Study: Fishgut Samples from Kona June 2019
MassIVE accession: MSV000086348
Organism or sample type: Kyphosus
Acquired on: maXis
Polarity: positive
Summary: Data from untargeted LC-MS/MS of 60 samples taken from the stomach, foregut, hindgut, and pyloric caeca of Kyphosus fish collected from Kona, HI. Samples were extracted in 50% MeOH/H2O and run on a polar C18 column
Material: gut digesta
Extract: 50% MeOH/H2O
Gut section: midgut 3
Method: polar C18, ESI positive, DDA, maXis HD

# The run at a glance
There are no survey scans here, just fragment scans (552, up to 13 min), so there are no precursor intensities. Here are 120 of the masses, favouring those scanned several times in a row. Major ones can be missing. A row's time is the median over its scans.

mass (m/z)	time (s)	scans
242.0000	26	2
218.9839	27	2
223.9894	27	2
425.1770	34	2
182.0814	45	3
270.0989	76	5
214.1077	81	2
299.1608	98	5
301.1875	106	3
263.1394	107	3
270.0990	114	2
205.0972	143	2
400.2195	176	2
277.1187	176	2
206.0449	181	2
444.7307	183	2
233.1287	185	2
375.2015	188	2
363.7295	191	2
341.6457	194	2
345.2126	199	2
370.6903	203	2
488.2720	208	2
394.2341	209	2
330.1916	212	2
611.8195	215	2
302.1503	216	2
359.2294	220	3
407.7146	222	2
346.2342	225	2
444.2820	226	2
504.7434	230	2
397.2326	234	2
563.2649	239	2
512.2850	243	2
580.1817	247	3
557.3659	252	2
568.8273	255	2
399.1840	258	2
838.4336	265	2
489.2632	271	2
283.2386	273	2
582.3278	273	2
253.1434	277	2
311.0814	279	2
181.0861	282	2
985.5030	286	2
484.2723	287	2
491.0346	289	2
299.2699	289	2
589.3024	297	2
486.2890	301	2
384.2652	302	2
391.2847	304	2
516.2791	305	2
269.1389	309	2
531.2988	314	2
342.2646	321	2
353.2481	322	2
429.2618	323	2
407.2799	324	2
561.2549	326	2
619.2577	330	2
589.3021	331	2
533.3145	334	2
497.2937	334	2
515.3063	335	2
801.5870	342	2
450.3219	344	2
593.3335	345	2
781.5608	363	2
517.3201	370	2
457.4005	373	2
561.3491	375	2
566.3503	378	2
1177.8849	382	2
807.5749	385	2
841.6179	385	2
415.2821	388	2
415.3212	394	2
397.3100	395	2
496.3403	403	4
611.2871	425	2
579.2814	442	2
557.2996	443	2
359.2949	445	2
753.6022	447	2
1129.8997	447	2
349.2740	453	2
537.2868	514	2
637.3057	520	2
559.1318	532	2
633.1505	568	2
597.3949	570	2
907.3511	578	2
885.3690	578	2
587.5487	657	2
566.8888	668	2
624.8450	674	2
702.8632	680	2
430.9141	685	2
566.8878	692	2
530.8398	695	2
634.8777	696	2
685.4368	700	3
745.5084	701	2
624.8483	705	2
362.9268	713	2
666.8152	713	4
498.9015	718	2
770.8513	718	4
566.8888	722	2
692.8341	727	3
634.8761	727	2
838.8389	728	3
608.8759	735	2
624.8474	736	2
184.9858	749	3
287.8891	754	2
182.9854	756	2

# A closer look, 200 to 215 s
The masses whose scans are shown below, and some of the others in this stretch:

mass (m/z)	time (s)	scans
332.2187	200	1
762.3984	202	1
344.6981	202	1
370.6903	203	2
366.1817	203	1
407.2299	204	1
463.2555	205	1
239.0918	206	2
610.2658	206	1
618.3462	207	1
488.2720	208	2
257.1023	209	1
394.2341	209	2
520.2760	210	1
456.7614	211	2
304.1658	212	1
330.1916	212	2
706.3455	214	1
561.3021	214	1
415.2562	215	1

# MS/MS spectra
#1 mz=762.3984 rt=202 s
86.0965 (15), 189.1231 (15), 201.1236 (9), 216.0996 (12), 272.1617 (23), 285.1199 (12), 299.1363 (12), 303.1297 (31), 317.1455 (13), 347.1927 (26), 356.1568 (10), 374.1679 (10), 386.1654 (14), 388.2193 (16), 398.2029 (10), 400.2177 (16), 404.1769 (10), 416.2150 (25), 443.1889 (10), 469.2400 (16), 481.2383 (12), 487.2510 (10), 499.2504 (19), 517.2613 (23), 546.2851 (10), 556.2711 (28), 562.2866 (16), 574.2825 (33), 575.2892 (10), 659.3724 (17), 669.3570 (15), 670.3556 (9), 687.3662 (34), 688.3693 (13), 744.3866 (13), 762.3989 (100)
Mass differences fit H2O to 744.3866, C2H5NO2 to 687.3662. Small ions: 86.0965 C5H12N+. No confident formula. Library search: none.

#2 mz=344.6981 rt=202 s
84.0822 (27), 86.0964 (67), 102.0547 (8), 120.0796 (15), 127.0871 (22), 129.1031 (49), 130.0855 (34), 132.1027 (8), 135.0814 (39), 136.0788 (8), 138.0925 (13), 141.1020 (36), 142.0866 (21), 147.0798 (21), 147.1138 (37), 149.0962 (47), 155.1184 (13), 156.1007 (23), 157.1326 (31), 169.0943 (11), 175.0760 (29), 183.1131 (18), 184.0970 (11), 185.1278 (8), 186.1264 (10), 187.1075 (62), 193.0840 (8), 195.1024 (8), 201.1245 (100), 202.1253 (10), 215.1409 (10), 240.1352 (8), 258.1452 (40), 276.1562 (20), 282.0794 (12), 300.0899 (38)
Small ions: 142.0866 C7H12NO2+, 132.1027 C6H14NO2+, 129.1031 C6H13N2O+, 127.0871 C6H11N2O+, 102.0547 C4H8NO2+, 86.0964 C5H12N+. No confident formula. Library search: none.

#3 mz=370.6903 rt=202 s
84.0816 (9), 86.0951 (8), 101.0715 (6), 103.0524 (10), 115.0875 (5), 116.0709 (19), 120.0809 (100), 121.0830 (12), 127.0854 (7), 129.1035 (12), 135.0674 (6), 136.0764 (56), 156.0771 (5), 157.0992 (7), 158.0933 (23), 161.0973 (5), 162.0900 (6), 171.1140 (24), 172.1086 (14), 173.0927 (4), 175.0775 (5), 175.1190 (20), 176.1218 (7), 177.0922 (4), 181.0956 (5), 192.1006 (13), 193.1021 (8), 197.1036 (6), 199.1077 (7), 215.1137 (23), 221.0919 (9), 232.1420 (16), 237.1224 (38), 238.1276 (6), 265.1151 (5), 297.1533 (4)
Small ions: 136.0764 C8H10NO+, 120.0809 C8H10N+, 116.0709 C5H10NO2+, 101.0715 C4H9N2O+, 84.0816 C5H10N+. No confident formula. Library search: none.

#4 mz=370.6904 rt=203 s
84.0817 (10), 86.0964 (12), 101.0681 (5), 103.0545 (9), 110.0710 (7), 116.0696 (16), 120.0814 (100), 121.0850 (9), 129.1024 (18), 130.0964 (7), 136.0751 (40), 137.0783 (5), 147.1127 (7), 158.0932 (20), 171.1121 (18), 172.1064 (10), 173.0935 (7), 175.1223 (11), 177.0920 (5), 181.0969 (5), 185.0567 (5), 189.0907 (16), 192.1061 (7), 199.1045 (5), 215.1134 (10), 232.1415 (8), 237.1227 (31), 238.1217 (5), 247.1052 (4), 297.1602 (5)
Small ions: 147.1127 C6H15N2O2+, 129.1024 C6H13N2O+, 120.0814 C8H10N+, 110.0710 C5H8N3+, 103.0545 C8H7+, 86.0964 C5H12N+. No confident formula. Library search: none.

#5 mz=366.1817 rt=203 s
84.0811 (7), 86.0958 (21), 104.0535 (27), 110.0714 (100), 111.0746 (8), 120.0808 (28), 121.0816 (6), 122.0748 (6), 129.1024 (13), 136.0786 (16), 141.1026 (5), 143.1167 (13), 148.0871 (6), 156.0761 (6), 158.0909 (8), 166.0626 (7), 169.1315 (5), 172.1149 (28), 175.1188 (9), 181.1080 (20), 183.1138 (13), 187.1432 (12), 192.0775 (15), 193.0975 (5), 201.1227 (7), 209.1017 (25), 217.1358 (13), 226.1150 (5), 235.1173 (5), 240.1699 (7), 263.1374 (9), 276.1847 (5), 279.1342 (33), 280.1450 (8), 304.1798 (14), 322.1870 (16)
Small ions: 156.0761 C6H10N3O2+, 148.0871 C8H10N3+, 141.1026 C7H13N2O+, 129.1024 C6H13N2O+, 120.0808 C8H10N+, 110.0714 C5H8N3+, 86.0958 C5H12N+, 84.0811 C5H10N+. No confident formula. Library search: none.

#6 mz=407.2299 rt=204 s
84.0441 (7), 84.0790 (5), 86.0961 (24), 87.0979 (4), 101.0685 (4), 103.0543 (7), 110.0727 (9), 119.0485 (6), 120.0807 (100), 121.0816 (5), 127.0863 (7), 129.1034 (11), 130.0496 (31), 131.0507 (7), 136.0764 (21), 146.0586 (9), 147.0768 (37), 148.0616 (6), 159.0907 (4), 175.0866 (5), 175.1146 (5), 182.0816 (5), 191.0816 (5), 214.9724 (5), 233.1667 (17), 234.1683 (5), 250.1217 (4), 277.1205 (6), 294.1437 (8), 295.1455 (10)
[M+H]+ of C20H30N4O5; a weak lead is Phe-Leu-Gln, CC(C)CC(NC(=O)C(N)Cc1ccccc1)C(=O)NC(CCC(N)=O)C(=O)O or something close to it. Confidence 0.52.
Assigned peaks: 295.1455 C18H19N2O2+ | 294.1437 C14H20N3O4+ | 250.1217 C17H16NO+ | 191.0816 C10H11N2O2+ | 182.0816 C9H12NO3+ | 175.0866 C10H11N2O+ | 147.0768 C5H11N2O3+ | 136.0764 C8H10NO+ | 130.0496 C5H8NO3+ | 127.0863 C6H11N2O+ | 120.0807 C8H10N+ | 119.0485 C8H7O+ | 103.0543 C8H7+ | 86.0961 C5H12N+ | 84.0441 C4H6NO+
Candidates for C20H30N4O5 [M+H]+, with the chance of each: Phe-Leu-Gln, CC(C)CC(NC(=O)C(N)Cc1ccccc1)C(=O)NC(CCC(N)=O)C(=O)O: 0.41 | Phe-Ile-Gln, CCC(C)C(NC(=O)C(N)Cc1ccccc1)C(=O)NC(CCC(N)=O)C(=O)O: 0.08 | not listed: 0.51

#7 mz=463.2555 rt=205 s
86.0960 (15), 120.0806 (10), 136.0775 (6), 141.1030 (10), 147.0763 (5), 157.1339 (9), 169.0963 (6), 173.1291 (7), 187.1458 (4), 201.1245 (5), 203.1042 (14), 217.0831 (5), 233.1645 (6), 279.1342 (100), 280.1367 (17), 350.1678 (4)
Small ions: 157.1339 C8H17N2O+, 141.1030 C7H13N2O+, 120.0806 C8H10N+, 86.0960 C5H12N+. No confident formula. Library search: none.

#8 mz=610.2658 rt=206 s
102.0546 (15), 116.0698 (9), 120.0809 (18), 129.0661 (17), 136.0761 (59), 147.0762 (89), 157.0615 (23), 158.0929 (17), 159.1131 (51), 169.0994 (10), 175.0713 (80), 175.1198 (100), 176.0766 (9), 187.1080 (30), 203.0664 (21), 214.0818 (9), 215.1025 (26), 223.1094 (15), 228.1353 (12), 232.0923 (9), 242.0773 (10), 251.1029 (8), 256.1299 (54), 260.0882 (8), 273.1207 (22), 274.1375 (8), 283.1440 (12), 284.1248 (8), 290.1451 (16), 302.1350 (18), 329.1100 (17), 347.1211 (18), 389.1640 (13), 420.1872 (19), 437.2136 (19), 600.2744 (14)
Small ions: 159.1131 C7H15N2O2+, 147.0762 C5H11N2O3+, 136.0761 C8H10NO+, 129.0661 C5H9N2O2+, 120.0809 C8H10N+, 102.0546 C4H8NO2+. No confident formula. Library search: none.

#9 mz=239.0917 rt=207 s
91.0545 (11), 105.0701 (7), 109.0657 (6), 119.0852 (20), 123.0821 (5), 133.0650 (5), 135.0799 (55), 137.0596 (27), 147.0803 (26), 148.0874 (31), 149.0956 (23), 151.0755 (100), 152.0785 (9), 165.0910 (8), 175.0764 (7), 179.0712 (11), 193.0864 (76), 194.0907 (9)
Likely formula C12H14O5 ([M+H]+, ion C12H15O5+). Confidence 0.76.
Assigned peaks: 193.0864 C11H13O3+ loss of CH2O2 | 179.0712 C10H11O3+ loss of C2H4O2 | 175.0764 C11H11O2+ loss of CH2O2 + H2O | 165.0910 C10H13O2+ loss of C2H2O3 | 151.0755 C9H11O2+ loss of C3H4O3 | 149.0956 C10H13O+ loss of C2H2O4 | 148.0874 C10H12O+• | 147.0803 C10H11O+ loss of C2H4O4 | 137.0596 C8H9O2+ | 135.0799 C9H11O+ | 133.0650 C9H9O+ | 119.0852 C9H11+ | 109.0657 C7H9O+ | 105.0701 C8H9+ | 91.0545 C7H7+

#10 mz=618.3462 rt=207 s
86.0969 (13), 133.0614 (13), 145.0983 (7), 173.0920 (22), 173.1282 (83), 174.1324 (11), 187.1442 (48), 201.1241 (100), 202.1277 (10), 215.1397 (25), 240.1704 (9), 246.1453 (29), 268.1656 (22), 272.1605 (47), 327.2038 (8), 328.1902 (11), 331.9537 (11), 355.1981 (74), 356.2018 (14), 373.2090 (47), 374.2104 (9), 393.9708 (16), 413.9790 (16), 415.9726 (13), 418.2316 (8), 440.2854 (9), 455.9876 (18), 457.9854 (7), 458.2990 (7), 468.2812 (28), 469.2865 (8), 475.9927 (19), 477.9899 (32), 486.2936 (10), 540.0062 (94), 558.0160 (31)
Ion formula probably C26H48N7O10+. This spectrum alone may not be enough to confirm it. Confidence 0.57.
Assigned peaks: 486.2936 C22H40N5O7+ | 373.2090 C16H29N4O6+ | 328.1902 C20H26NO3+ | 327.2038 C15H27N4O4+ | 272.1605 C12H22N3O4+ | 268.1656 C13H22N3O3+ | 240.1704 C12H22N3O2+ | 215.1397 C10H19N2O3+ | 201.1241 C9H17N2O3+ | 187.1442 C9H19N2O2+ | 173.1282 C8H17N2O2+ | 173.0920 C7H13N2O3+ | 133.0614 C4H9N2O3+ | 86.0969 C5H12N+

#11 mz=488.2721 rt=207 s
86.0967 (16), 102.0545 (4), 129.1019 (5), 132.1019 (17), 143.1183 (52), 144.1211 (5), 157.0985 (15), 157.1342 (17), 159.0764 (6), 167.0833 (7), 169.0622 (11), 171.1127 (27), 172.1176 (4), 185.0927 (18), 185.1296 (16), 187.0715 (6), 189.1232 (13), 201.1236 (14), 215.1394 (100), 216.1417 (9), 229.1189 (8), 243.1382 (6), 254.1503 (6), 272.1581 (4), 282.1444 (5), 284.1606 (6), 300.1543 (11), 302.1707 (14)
Likely formula C21H37N5O8 ([M+H]+, ion C21H38N5O8+). This scan alone may not settle the call. Confidence 0.73.
Assigned peaks: 302.1707 C13H24N3O5+ | 300.1543 C13H22N3O5+ | 284.1606 C13H22N3O4+ | 282.1444 C13H20N3O4+ | 254.1503 C12H20N3O3+ | 243.1382 C16H19O2+ | 229.1189 C10H17N2O4+ | 215.1394 C10H19N2O3+ | 201.1236 C9H17N2O3+ | 189.1232 C8H17N2O3+ | 187.0715 C7H11N2O4+ | 185.0927 C8H13N2O3+ | 171.1127 C8H15N2O2+ | 159.0764 C6H11N2O3+ | 157.1342 C8H17N2O+ | 143.1183 C7H15N2O+ | 132.1019 C6H14NO2+ | 129.1019 C6H13N2O+ | 102.0545 C4H8NO2+ | 86.0967 C5H12N+

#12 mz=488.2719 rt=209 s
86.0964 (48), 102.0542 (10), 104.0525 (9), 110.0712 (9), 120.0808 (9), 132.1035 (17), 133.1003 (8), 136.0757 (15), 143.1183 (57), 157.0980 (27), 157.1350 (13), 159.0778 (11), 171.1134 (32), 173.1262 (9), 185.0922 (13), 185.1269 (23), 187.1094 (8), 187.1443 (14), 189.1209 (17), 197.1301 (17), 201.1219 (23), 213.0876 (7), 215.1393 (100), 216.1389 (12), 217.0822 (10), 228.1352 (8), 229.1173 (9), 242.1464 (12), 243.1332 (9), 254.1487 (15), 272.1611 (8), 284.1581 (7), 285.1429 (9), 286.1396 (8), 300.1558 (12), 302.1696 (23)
Likely formula C21H37N5O8 ([M+H]+, ion C21H38N5O8+). This scan alone may not settle the call. Confidence 0.76.
Assigned peaks: 300.1558 C13H22N3O5+ | 286.1396 C12H20N3O5+ | 272.1611 C12H22N3O4+ | 243.1332 C11H19N2O4+ | 242.1464 C6H20N5O5+ | 228.1352 C10H18N3O3+ | 217.0822 C8H13N2O5+ | 216.1389 C14H18NO+ | 215.1393 C10H19N2O3+ | 213.0876 C9H13N2O4+ | 187.1443 C9H19N2O2+ | 185.0922 C8H13N2O3+ | 171.1134 C8H15N2O2+ | 157.0980 C7H13N2O2+ | 143.1183 C7H15N2O+ | 136.0757 C8H10NO+ | 133.1003 C10H13+ | 120.0808 C8H10N+ | 110.0712 C5H8N3+ | 102.0542 C4H8NO2+ | 86.0964 C5H12N+

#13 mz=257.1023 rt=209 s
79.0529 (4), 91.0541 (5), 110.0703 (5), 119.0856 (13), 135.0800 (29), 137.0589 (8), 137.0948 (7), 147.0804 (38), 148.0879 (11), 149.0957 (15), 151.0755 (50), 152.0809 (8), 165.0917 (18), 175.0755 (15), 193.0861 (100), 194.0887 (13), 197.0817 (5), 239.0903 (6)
Likely formula C12H16O6 ([M+H]+, ion C12H17O6+). Confidence 0.93.
Assigned peaks: 197.0817 C10H13O4+ loss of C2H4O2 | 193.0861 C11H13O3+ loss of CH2O2 + H2O | 175.0755 C11H11O2+ | 165.0917 C10H13O2+ loss of C2H4O4 | 151.0755 C9H11O2+ | 149.0957 C10H13O+ | 148.0879 C10H12O+• | 147.0804 C10H11O+ | 137.0589 C8H9O2+ | 135.0800 C9H11O+ | 119.0856 C9H11+ | 91.0541 C7H7+
Candidates for C12H16O6 [M+H]+, with the chance of each: Paralactonic acid D, CC1C=C(CCC(=O)O)C(=O)OC1CCC(=O)O: 0.07 | CC1(C)CC(=O)C(C(CC(=O)O)C(=O)O)=C(O)C1: 0.04 | not listed: 0.89

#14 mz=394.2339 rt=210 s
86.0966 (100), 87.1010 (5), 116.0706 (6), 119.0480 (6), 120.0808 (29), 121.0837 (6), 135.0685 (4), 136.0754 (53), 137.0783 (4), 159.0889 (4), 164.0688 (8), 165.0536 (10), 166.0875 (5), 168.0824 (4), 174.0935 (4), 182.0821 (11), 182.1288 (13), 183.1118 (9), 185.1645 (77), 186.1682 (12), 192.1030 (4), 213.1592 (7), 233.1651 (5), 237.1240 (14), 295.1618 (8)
[M+H]+ of C20H31N3O5; a weak lead is Val-Ile-Tyr, CCC(C)C(NC(=O)C(N)C(C)C)C(=O)NC(Cc1ccc(O)cc1)C(=O)O or something close to it. Confidence 0.51. Class: Polypeptides.
Assigned peaks: 237.1240 C12H17N2O3+ | 233.1651 C14H21N2O+ | 213.1592 C11H21N2O2+ | 185.1645 C10H21N2O+ | 182.1288 C9H16N3O+ | 182.0821 C9H12NO3+ | 136.0754 C8H10NO+ | 120.0808 C8H10N+ | 116.0706 C5H10NO2+ | 86.0966 C5H12N+

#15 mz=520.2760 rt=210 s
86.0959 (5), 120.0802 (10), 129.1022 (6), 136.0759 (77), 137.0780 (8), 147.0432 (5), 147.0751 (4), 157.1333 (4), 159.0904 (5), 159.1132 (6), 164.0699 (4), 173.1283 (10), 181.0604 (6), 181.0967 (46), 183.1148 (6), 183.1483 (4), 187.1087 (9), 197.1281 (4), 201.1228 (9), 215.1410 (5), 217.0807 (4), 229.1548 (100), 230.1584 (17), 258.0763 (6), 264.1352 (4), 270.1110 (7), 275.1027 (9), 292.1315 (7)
Likely formula C25H37N5O7 ([M+H]+, ion C25H38N5O7+). Confidence 0.95.
Assigned peaks: 275.1027 C14H15N2O4+ | 264.1352 C13H18N3O3+ | 229.1548 C11H21N2O3+ | 201.1228 C9H17N2O3+ | 197.1281 C10H17N2O2+ | 187.1087 C8H15N2O3+ | 181.0967 C9H13N2O2+ | 181.0604 C8H9N2O3+ | 173.1283 C8H17N2O2+ | 164.0699 C9H10NO2+ | 159.1132 C7H15N2O2+ | 157.1333 C8H17N2O+ | 136.0759 C8H10NO+ | 129.1022 C6H13N2O+ | 120.0802 C8H10N+ | 86.0959 C5H12N+
Candidates for C25H37N5O7 [M+H]+, with the chance of each: CCC(C)C(NC(=O)C1CCCN1C(=O)C(CCC(N)=O)NC(=O)C(N)Cc1ccc(O)cc1)C(=O)O (in silico): 0.07 | CC(C)CC(NC(=O)C1CCCN1C(=O)C(CCC(N)=O)NC(=O)C(N)Cc1ccc(O)cc1)C(=O)O (in silico): 0.06 | CC(C)CC(NC(=O)C(CCC(N)=O)NC(=O)C(N)Cc1ccc(O)cc1)C(=O)N1CCCC1C(=O)O: 0.04 | not listed: 0.83

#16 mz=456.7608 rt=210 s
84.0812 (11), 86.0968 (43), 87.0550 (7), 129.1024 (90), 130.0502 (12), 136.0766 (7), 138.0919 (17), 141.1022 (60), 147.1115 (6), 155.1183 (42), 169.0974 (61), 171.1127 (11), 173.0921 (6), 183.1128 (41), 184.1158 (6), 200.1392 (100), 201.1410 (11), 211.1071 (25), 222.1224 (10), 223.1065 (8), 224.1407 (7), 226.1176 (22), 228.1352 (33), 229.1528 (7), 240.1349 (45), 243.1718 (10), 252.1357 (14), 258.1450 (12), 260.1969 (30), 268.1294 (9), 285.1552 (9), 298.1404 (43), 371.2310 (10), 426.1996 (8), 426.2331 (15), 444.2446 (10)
Small ions: 173.0921 C7H13N2O3+, 169.0974 C8H13N2O2+, 155.1183 C8H15N2O+, 141.1022 C7H13N2O+, 138.0919 C8H12NO+, 130.0502 C5H8NO3+, 129.1024 C6H13N2O+, 87.0550 C3H7N2O+, 86.0968 C5H12N+, 84.0812 C5H10N+. No confident formula. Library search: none.

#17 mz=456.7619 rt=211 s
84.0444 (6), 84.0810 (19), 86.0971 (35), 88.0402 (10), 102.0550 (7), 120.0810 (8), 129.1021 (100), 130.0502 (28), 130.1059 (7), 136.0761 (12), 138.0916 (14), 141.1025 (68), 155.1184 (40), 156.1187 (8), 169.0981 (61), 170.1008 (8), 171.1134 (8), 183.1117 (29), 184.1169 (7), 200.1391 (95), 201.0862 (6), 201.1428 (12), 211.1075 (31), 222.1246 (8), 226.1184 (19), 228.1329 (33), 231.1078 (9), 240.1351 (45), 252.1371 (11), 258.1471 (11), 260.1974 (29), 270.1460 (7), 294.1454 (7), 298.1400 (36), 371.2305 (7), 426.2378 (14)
Small ions: 155.1184 C8H15N2O+, 141.1025 C7H13N2O+, 138.0916 C8H12NO+, 136.0761 C8H10NO+, 130.0502 C5H8NO3+, 120.0810 C8H10N+, 102.0550 C4H8NO2+, 86.0971 C5H12N+, 84.0810 C5H10N+, 84.0444 C4H6NO+. No confident formula. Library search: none.

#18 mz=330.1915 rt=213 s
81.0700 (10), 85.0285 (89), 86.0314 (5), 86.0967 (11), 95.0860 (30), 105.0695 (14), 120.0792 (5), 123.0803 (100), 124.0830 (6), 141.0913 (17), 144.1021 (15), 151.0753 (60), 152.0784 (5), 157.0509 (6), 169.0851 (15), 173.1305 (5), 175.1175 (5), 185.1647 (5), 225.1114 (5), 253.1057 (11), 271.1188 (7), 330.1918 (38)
acylcarnitine; CAR 9:2;O2; C16H27NO6; [M+H]+. The places of the oxygens and of any double bond are not determined.
Assigned peaks: 330.1918 C16H28NO6+ precursor | 271.1188 C13H19O6+ loss of C3H9N | 225.1114 C12H17O4+ | 169.0851 C9H13O3+ | 151.0753 C9H11O2+ | 144.1021 C7H14NO2+ | 141.0913 C8H13O2+ | 123.0803 C8H11O+ | 105.0695 C8H9+ | 95.0860 C7H11+ | 86.0967 C5H12N+ | 85.0285 C4H5O2+ | 81.0700 C6H9+

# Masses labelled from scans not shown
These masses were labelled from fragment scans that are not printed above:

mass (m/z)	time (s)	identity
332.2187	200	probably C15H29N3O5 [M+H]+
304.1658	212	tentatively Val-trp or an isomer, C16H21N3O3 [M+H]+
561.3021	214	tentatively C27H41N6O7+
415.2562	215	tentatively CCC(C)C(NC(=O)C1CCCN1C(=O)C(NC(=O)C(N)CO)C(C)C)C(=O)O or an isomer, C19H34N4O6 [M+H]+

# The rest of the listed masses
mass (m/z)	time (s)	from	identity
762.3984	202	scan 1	unlabelled
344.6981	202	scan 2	unlabelled
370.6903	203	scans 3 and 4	unlabelled
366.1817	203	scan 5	unlabelled
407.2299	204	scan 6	tentatively Phe-Leu-Gln or an isomer, C20H30N4O5 [M+H]+
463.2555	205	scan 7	unlabelled
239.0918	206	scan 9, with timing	probably [M+H-H2O]+ of the molecule that gives 257.1023 (C12H16O6)
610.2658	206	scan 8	unlabelled
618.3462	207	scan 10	tentatively C26H48N7O10+
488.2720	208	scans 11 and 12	probably C21H37N5O8 [M+H]+
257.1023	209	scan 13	probably C12H16O6 [M+H]+
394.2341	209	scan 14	tentatively Val-Ile-Tyr or an isomer, C20H31N3O5 [M+H]+
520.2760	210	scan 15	probably C25H37N5O7 [M+H]+
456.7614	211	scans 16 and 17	unlabelled
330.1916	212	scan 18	CAR 9:2;O2, C16H27NO6 [M+H]+
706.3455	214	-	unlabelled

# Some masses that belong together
- At 209 s, 2 masses probably come from one molecule, C12H16O6: 257.1023 [M+H]+ and 239.0918 [M+H-H2O]+.